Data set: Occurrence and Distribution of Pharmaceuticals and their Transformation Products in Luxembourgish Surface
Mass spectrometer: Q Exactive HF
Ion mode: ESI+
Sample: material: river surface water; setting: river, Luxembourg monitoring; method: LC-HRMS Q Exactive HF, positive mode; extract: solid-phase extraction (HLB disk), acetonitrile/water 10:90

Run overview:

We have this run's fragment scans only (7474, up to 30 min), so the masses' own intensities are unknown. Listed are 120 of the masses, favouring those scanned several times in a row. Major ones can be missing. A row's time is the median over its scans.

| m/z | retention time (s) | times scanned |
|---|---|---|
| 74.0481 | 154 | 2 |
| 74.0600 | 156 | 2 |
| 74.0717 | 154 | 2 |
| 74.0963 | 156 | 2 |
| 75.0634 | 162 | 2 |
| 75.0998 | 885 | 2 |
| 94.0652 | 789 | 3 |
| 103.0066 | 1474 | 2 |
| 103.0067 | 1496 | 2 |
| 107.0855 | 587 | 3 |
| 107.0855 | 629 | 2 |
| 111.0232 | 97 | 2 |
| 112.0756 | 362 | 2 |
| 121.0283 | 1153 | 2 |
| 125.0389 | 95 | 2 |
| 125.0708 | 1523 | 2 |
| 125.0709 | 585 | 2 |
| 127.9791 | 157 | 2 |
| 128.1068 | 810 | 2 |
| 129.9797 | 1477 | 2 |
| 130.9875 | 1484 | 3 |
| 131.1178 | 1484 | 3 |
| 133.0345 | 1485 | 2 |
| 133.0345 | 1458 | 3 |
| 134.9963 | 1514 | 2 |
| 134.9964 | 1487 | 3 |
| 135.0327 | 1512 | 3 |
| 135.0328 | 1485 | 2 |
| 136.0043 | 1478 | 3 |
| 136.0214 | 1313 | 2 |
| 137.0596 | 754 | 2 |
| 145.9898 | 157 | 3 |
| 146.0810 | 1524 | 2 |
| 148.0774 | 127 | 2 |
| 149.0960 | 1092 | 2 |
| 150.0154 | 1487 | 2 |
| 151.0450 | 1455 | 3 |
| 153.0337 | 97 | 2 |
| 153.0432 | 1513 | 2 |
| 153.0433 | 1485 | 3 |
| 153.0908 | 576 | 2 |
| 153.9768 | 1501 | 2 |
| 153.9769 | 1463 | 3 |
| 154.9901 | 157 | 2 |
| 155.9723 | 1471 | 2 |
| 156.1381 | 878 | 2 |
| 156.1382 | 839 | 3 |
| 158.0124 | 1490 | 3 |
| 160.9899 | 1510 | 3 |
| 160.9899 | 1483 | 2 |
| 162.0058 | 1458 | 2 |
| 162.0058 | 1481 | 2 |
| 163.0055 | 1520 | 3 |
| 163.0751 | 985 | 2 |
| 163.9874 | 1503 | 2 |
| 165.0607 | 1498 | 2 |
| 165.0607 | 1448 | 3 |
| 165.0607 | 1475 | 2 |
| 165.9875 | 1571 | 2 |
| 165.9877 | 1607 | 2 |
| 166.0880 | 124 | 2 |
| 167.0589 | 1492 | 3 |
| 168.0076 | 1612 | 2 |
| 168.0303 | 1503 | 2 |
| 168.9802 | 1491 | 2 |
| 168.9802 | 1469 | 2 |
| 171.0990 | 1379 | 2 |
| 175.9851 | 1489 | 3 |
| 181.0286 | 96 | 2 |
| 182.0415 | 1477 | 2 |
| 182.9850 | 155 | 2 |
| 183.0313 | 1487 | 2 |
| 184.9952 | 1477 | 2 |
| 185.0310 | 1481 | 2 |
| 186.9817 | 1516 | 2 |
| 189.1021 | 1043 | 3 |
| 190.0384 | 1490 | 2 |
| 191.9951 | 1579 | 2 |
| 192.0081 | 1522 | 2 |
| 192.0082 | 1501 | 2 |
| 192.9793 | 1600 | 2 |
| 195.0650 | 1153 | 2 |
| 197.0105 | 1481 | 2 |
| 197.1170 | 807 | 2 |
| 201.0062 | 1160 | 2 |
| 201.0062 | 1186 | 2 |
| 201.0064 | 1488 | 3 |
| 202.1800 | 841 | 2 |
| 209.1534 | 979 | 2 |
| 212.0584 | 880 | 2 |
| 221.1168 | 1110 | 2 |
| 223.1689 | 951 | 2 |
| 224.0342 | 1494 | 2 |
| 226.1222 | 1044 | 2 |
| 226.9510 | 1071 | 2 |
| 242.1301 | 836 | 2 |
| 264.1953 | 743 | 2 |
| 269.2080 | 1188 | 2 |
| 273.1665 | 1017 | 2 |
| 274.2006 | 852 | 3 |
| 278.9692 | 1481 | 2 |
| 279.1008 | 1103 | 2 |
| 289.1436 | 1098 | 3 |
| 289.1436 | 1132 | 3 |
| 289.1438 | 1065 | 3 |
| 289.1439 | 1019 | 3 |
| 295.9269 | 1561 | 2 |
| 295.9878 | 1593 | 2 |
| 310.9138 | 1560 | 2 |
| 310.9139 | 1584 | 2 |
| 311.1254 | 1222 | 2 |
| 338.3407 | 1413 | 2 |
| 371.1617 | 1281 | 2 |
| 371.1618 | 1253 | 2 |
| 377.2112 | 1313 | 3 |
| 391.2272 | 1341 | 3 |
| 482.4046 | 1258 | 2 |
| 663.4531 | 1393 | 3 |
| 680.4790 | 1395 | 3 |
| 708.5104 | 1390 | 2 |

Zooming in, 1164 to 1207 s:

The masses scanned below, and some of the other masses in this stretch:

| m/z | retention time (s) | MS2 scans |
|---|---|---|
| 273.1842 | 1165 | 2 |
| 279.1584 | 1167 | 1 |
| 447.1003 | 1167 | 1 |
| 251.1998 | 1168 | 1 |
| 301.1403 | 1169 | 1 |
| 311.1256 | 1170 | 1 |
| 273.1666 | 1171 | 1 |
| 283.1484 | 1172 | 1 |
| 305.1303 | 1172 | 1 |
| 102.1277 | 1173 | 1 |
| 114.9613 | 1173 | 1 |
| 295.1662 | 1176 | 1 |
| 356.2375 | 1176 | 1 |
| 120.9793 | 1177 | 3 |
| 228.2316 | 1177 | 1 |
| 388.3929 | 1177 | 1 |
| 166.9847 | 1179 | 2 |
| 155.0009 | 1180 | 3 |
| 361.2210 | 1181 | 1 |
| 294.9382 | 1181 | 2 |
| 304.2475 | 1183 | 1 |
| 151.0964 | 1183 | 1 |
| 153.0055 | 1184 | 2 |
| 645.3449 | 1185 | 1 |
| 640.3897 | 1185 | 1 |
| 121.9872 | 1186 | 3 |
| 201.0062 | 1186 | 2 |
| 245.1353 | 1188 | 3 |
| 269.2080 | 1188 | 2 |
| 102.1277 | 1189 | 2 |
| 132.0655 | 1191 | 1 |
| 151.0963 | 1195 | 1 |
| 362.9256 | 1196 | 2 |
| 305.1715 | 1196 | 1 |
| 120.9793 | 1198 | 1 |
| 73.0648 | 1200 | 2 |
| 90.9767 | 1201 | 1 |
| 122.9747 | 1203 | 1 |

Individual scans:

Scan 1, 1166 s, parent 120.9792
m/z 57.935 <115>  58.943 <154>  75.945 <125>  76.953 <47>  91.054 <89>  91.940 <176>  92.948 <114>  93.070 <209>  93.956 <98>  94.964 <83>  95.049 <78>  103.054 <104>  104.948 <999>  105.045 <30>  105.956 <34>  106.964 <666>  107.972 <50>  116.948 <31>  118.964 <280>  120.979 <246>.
Likely inorganic or metal-containing ion.

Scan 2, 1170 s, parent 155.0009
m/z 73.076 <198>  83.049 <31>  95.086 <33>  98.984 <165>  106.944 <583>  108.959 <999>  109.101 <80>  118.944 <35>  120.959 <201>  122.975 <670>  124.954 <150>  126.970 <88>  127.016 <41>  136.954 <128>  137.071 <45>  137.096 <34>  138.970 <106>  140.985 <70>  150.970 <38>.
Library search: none. No formula scored well. Precursor loses CH4O to 122.975, C2H6O to 108.959.

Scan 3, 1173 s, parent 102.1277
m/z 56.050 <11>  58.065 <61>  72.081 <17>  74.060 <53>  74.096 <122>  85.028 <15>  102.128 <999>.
Likely Triethylamine, CCN(CC)CC (C6H15N, [M+H]+).
Peaks:
  102.128 precursor
  74.096 C4H12N+ (C2H4 lost)
  72.081 C4H10N+ (C2H6 lost)
  58.065 C3H8N+ (C3H8 lost)
Ranked candidates for C6H15N [M+H]+:
  Triethylamine, CCN(CC)CC 0.75
  not listed 0.25

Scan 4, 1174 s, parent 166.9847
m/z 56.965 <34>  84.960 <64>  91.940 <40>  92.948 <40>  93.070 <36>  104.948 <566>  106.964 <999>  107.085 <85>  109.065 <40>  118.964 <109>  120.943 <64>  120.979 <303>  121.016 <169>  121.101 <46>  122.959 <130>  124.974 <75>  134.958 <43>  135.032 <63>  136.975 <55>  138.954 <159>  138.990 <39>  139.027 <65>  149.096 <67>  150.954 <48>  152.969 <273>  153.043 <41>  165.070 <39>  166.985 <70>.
Likely inorganic or metal-containing ion.

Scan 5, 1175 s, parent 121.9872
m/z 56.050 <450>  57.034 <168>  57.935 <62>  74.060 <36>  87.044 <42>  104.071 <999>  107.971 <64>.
Likely inorganic or metal-containing ion. This scan alone may not settle the call.

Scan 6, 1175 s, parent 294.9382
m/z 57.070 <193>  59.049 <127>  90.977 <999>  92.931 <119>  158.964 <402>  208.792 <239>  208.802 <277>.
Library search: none. No formula scored well. Small ions: 59.049 C3H7O+, 57.070 C4H9+.

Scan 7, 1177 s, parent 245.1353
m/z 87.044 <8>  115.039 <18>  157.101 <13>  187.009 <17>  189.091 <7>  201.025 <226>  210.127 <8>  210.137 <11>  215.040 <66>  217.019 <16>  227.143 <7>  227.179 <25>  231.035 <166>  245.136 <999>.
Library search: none. No formula scored well. Small ions: 157.101 C12H13+.

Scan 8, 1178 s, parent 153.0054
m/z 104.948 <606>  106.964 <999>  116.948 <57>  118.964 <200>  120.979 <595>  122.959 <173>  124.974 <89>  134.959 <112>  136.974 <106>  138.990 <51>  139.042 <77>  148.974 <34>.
Likely inorganic or metal-containing ion.

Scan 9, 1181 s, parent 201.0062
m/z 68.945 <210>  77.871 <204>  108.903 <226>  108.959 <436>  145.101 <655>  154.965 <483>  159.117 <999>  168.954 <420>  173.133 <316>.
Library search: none. No formula scored well. Precursor loses C2H6O to 154.965.

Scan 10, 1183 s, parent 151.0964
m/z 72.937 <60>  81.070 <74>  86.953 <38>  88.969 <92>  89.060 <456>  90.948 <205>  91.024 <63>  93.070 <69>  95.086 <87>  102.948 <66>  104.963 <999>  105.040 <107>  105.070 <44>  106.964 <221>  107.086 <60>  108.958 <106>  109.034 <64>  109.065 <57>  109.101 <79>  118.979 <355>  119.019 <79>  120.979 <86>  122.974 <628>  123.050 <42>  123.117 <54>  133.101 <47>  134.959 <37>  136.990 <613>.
Likely formula C6H14O4 ([M+H]+, ion C6H15O4+). Some main peaks are unassigned, so the spectrum may be mixed.

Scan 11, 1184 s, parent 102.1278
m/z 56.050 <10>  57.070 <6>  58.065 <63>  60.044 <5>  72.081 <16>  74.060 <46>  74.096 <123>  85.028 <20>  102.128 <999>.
Tentatively Triethylamine, CCN(CC)CC (C6H15N, [M+H]+).
Peaks:
  102.128 precursor
  74.096 C4H12N+ (C2H4 lost)
  72.081 C4H10N+ (C2H6 lost)
  58.065 C3H8N+ (C3H8 lost)
  57.070 C4H9+ (C2H7N lost)
Ranked candidates for C6H15N [M+H]+:
  Triethylamine, CCN(CC)CC 0.55
  not listed 0.45

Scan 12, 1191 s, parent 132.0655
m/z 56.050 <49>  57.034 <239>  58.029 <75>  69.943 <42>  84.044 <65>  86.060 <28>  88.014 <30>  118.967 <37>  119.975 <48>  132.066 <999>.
The ion is C5H10NO3+. This scan alone may not settle the call.
Peaks:
  132.066 precursor
  86.060 C4H8NO+ (CH2O2 lost)
  84.044 C4H6NO+ (CH4O2 lost)
  58.029 C2H4NO+ (C3H6O2 lost)
  57.034 C3H5O+ (C2H5NO2 lost)
  56.050 C3H6N+ (C2H4O3 lost)
Ranked candidates for C5H9NO3 [M+H]+:
  [2-(hydroxymethyl)-4,5-dihydro-1,3-oxazol-4-yl]methanol, OCC1=NC(CO)CO1 0.18
  2-(hydroxymethyl)-3,4-dihydro-2H-pyrrole-3,4-diol, OCC1N=CC(O)C1O 0.08
  [4-(hydroxymethyl)-5H-1,3-oxazol-4-yl]methanol, OCC1(CO)COC=N1 0.04
  not listed 0.70

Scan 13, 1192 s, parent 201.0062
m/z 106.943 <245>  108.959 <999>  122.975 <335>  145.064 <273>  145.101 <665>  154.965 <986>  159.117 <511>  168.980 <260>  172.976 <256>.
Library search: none. No formula scored well. Precursor loses C2H4 to 172.976, CH4O to 168.980, C2H6O to 154.965.

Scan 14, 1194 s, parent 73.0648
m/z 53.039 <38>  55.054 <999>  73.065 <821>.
Likely formula C4H8O ([M+H]+, ion C4H9O+).
Peaks:
  73.065 precursor
  55.054 C4H7+ (H2O lost)
Ranked candidates for C4H8O [M+H]+:
  Butanone, CCC(C)=O 0.47
  2-methylpropanal, CC(C)C=O 0.11
  not listed 0.42

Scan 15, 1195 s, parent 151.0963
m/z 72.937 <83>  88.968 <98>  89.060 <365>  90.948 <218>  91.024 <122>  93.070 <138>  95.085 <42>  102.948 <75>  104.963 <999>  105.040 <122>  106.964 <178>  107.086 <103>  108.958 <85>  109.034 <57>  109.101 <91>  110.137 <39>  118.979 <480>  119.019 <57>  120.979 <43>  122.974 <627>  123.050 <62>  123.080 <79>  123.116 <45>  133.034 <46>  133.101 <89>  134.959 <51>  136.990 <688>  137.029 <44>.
Likely formula C6H14O4 ([M+H]+, ion C6H15O4+). Some main peaks are unassigned, so the spectrum may be mixed.

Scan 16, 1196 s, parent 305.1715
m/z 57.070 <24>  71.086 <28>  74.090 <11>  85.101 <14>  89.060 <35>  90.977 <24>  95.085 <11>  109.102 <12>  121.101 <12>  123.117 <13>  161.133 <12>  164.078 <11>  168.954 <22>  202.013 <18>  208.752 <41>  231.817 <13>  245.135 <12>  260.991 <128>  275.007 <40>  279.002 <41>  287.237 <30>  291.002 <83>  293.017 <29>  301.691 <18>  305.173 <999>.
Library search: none. No formula scored well. Small ions: 161.133 C12H17+, 123.117 C9H15+, 121.101 C9H13+, 109.102 C8H13+, 95.085 C7H11+, 89.060 C4H9O2+, 85.101 C6H13+, 71.086 C5H11+, 57.070 C4H9+. Possible markers: 89.060 (polyethylene glycol unit).

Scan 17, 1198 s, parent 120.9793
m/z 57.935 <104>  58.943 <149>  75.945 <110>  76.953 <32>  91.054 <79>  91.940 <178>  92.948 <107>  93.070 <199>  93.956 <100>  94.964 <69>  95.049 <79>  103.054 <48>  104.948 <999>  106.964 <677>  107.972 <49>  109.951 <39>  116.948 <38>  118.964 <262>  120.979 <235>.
Likely inorganic or metal-containing ion.

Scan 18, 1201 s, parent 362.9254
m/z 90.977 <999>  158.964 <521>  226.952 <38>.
Likely salt cluster ion.

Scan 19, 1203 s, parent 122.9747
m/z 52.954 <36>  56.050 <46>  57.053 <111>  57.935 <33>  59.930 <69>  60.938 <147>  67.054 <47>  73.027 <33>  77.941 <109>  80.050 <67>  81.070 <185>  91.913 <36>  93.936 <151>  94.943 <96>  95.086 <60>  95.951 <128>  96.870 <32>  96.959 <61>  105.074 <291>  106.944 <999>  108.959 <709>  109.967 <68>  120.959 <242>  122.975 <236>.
Likely inorganic or metal-containing ion.

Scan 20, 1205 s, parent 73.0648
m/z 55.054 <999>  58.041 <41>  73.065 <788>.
Likely formula C4H8O ([M+H]+, ion C4H9O+). Likely class: Organooxygen compounds.
Peaks:
  73.065 precursor
  55.054 C4H7+ (H2O lost)
Ranked candidates for C4H8O [M+H]+:
  Butanone, CCC(C)=O 0.47
  2-methylpropanal, CC(C)C=O 0.11
  not listed 0.42

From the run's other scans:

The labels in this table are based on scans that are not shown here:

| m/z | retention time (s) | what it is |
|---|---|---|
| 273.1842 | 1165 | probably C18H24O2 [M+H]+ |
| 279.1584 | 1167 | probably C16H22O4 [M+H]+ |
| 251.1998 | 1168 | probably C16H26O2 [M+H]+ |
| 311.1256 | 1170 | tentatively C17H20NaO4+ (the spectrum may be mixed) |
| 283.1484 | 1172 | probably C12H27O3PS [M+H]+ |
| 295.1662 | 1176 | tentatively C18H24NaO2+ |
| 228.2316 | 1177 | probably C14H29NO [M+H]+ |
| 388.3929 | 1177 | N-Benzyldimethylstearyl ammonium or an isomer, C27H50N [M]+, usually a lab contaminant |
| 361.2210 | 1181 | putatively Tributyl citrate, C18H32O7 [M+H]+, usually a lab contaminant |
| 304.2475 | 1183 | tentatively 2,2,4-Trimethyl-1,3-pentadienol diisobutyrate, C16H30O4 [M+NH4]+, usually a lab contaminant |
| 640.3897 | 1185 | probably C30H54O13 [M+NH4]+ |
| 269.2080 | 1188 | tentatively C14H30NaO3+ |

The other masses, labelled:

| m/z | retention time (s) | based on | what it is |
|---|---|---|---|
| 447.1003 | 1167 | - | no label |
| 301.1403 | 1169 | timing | probably [M+Na]+ of the molecule that gives 279.1584 (C16H22O4) |
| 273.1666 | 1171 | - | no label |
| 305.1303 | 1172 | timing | probably [M+Na]+ of the molecule that gives 283.1484 (C12H27O3PS) |
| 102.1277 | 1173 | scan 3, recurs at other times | likely Triethylamine, C6H15N [M+H]+, usually a lab contaminant (perhaps background, or a peak's tail) |
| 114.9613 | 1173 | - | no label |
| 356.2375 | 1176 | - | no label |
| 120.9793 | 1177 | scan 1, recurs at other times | probably an inorganic or metal-containing ion (perhaps background, or a peak's tail) |
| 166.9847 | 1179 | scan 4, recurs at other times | probably an inorganic or metal-containing ion (perhaps background, or a peak's tail) |
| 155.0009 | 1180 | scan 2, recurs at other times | no label (perhaps background, or a peak's tail) |
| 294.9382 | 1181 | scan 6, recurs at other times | no label (perhaps background, or a peak's tail) |
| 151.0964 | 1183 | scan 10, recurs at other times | probably C6H14O4 [M+H]+ (the spectrum may be mixed) (perhaps background, or a peak's tail) |
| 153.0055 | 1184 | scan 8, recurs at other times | probably an inorganic or metal-containing ion (perhaps background, or a peak's tail) |
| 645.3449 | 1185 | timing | probably [M+Na]+ of the molecule that gives 640.3897 (C30H54O13) |
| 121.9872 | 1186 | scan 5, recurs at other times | probably an inorganic or metal-containing ion (perhaps background, or a peak's tail) |
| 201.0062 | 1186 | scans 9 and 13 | no label |
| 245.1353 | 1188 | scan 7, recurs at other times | no label (perhaps background, or a peak's tail) |
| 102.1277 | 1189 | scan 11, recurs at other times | tentatively Triethylamine, C6H15N [M+H]+, usually a lab contaminant (perhaps background, or a peak's tail) |
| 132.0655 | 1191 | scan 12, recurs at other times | probably C5H10NO3+ (perhaps background, or a peak's tail) |
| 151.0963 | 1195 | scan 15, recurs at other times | probably C6H14O4 [M+H]+ (the spectrum may be mixed) (perhaps background, or a peak's tail) |
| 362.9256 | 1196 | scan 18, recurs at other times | probably a salt cluster ion (perhaps background, or a peak's tail) |
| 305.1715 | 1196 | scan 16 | no label |
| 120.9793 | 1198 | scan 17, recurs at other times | probably an inorganic or metal-containing ion (perhaps background, or a peak's tail) |
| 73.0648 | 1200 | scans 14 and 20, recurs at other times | probably C4H8O [M+H]+ (perhaps background, or a peak's tail) |
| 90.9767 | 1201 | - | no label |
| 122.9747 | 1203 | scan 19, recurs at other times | probably an inorganic or metal-containing ion (perhaps background, or a peak's tail) |

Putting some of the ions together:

- At 1167 s, 2 masses probably come from one molecule, C16H22O4: 279.1584 [M+H]+ and 301.1403 [M+Na]+.
- At 1172 s, 2 masses probably come from one molecule, C12H27O3PS: 283.1484 [M+H]+ and 305.1303 [M+Na]+.
- At 1185 s, 2 masses probably come from one molecule, C30H54O13: 640.3897 [M+NH4]+ and 645.3449 [M+Na]+.